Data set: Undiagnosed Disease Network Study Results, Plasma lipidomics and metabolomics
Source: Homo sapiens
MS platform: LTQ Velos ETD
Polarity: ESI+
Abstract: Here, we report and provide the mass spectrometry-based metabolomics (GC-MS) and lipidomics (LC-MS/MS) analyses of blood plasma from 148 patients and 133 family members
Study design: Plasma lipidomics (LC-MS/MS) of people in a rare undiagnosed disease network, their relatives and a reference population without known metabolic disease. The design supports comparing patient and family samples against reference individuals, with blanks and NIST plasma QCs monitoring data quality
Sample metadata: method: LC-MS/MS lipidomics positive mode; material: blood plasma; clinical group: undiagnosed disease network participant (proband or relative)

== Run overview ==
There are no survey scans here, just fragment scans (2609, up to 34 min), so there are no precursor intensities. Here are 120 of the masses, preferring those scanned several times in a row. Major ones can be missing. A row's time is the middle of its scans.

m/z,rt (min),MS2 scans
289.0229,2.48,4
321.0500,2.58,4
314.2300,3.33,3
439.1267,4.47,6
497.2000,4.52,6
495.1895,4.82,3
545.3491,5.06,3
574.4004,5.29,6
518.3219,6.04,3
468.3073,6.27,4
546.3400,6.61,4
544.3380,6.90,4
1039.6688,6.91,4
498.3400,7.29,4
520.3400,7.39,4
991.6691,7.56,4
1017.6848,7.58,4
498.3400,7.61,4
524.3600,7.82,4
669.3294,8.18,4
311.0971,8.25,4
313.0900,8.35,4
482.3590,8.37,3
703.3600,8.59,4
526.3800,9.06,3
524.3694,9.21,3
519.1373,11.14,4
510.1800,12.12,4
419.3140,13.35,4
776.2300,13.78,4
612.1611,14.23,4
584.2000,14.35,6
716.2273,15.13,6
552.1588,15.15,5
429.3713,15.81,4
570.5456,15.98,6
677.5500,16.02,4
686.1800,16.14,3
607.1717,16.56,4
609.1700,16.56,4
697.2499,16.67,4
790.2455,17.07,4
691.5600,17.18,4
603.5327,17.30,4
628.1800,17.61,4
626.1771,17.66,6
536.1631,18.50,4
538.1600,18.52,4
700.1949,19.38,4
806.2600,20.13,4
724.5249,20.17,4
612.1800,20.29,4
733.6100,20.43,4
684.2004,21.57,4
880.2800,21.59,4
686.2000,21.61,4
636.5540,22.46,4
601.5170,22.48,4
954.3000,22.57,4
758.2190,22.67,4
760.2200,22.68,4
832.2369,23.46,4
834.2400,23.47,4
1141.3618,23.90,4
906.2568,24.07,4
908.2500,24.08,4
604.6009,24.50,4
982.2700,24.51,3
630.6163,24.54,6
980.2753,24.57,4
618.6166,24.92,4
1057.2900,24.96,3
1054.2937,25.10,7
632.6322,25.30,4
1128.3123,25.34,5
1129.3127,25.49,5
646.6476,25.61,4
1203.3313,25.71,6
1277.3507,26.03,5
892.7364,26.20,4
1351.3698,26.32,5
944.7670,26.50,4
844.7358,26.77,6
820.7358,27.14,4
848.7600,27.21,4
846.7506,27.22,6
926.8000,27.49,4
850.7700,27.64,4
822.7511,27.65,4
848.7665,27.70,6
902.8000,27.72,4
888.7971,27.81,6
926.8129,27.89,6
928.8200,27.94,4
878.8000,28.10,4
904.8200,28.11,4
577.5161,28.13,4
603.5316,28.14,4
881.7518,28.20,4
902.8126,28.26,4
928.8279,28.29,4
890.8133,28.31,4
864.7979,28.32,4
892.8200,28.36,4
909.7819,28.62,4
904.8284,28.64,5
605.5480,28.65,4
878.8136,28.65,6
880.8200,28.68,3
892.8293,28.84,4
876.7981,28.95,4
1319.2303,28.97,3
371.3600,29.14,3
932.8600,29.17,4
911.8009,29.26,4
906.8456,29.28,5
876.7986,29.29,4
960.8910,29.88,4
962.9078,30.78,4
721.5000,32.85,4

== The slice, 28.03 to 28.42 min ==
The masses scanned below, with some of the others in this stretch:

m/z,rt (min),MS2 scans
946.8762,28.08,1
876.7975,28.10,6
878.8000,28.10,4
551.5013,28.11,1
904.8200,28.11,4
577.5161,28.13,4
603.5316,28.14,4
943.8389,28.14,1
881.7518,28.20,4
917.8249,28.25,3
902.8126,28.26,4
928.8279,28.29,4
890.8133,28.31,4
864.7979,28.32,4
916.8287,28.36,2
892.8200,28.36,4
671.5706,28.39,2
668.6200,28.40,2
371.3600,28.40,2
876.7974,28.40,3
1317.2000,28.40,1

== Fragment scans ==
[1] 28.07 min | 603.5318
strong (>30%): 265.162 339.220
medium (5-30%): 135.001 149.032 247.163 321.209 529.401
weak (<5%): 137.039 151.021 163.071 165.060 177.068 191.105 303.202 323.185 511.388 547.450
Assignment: The ion is C39H71O4+. A better scan would help confirm this. Much of the strong signal is not assigned to this ion.

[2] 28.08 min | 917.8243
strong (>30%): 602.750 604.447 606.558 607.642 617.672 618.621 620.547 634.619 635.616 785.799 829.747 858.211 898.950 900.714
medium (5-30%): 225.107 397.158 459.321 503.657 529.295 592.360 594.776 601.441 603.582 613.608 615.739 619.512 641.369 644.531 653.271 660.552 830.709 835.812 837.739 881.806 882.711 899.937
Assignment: Ion formula probably C57H109N2O6+. Another ion of the same compound would help confirm this.

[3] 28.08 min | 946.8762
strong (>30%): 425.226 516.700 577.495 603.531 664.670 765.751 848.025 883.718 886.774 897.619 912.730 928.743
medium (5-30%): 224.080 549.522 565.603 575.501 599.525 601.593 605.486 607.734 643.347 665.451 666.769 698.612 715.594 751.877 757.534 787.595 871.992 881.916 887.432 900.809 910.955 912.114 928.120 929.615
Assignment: The ion is C60H116NO6+.

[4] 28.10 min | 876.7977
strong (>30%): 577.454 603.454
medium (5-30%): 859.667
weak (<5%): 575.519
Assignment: The ion is C55H106NO6+. A better scan would help confirm this. Much of the strong signal is not assigned to this ion.

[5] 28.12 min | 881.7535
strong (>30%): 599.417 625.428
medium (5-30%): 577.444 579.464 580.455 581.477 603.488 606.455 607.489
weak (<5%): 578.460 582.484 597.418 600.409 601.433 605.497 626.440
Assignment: The ion is C55H102NaO6+. A better scan would help confirm this. Much of the strong signal is not assigned to this ion.

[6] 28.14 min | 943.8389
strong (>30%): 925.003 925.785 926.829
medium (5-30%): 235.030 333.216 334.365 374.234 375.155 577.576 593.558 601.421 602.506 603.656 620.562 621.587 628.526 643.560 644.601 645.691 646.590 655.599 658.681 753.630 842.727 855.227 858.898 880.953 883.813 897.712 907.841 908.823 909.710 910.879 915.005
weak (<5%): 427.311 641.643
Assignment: Ion formula probably C59H111N2O6+. Another ion of the same compound would help confirm this.

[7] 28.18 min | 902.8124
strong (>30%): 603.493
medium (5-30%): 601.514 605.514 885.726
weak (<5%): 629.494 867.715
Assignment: Ion formula probably C57H108NO6+. A better scan would help confirm this.

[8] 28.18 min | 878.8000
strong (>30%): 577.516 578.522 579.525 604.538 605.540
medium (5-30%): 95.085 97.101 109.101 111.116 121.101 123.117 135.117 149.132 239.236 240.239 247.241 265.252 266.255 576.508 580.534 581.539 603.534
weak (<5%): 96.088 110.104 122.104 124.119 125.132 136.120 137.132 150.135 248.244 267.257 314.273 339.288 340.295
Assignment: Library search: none. Formula: undetermined. By mass alone: 149.132 C11H17+, 135.117 C10H15+, 123.117 C9H15+, 121.101 C9H13+, 111.116 C8H15+, 109.101 C8H13+, 97.101 C7H13+, 95.085 C7H11+.

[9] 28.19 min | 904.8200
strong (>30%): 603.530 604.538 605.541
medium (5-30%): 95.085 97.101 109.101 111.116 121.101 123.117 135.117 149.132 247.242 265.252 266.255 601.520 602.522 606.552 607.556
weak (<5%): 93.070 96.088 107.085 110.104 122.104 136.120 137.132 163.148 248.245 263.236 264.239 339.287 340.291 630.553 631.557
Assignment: The ion is C57H108NO6+. What was isolated is the M+2 isotope of that ion.

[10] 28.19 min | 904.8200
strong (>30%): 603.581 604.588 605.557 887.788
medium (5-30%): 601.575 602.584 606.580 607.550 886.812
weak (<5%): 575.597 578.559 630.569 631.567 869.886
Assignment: Ion formula probably C57H108NO6+. What was isolated is the M+2 isotope of that ion.

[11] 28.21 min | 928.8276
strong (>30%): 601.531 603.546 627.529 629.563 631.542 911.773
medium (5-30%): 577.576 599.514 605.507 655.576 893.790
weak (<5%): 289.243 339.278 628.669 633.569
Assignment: Ion formula probably C59H110NO6+.

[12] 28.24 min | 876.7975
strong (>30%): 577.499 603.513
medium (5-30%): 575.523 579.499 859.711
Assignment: Ion formula probably C55H106NO6+. Much of the strong signal is not assigned to this ion.

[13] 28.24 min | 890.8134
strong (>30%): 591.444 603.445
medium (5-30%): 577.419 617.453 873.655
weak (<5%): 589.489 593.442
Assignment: The ion is C56H108NO6+. A better scan would help confirm this. Much of the strong signal is not assigned to this ion.

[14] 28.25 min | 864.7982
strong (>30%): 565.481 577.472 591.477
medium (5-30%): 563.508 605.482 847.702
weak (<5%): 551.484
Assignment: The ion is C54H106NO6+. A better scan would help confirm this. Much of the strong signal is not assigned to this ion.

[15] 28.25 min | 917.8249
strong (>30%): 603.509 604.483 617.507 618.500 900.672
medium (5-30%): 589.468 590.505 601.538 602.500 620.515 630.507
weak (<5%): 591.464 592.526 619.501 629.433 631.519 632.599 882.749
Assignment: Ion formula probably C57H109N2O6+. Another ion of the same compound would help confirm this.

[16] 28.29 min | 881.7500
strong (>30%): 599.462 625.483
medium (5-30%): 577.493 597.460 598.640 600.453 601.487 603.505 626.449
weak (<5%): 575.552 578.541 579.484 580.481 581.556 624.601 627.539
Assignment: The ion is C55H102NaO6+. A better scan would help confirm this.

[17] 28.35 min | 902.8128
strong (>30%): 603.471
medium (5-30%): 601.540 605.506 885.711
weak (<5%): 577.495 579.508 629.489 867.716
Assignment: Ion formula probably C57H108NO6+. A better scan would help confirm this. Much of the strong signal is not assigned to this ion.

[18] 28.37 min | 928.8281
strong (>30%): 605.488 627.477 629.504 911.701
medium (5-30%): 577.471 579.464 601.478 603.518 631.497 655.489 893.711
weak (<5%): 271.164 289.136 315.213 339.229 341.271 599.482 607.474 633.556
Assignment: Ion formula probably C59H110NO6+. A better scan would help confirm this. Much of the strong signal is not assigned to this ion.

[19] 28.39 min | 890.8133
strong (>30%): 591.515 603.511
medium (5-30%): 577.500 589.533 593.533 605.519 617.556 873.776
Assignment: The ion is C56H108NO6+. A better scan would help confirm this. Much of the strong signal is not assigned to this ion.

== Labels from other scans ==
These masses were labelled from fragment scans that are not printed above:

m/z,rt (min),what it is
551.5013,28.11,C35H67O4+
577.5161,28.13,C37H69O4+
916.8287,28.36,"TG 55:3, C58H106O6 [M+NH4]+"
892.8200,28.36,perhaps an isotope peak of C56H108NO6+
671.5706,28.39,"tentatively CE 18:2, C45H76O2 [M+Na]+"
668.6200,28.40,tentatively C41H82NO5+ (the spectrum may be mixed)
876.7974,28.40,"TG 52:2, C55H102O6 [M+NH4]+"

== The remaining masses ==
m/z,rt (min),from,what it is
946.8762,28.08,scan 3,probably C60H116NO6+
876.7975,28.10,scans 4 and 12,probably C55H106NO6+ (the spectrum may be mixed)
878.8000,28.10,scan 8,unlabelled
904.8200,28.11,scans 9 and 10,perhaps an isotope peak of C57H108NO6+
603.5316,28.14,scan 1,probably C39H71O4+ (the spectrum may be mixed)
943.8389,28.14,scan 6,tentatively C59H111N2O6+
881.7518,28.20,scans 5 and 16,probably C55H102NaO6+ (the spectrum may be mixed)
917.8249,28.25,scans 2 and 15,tentatively C57H109N2O6+
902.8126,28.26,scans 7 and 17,tentatively C57H108NO6+
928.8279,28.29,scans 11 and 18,tentatively C59H110NO6+
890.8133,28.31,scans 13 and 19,probably C56H108NO6+ (the spectrum may be mixed)
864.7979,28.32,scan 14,probably C54H106NO6+ (the spectrum may be mixed)
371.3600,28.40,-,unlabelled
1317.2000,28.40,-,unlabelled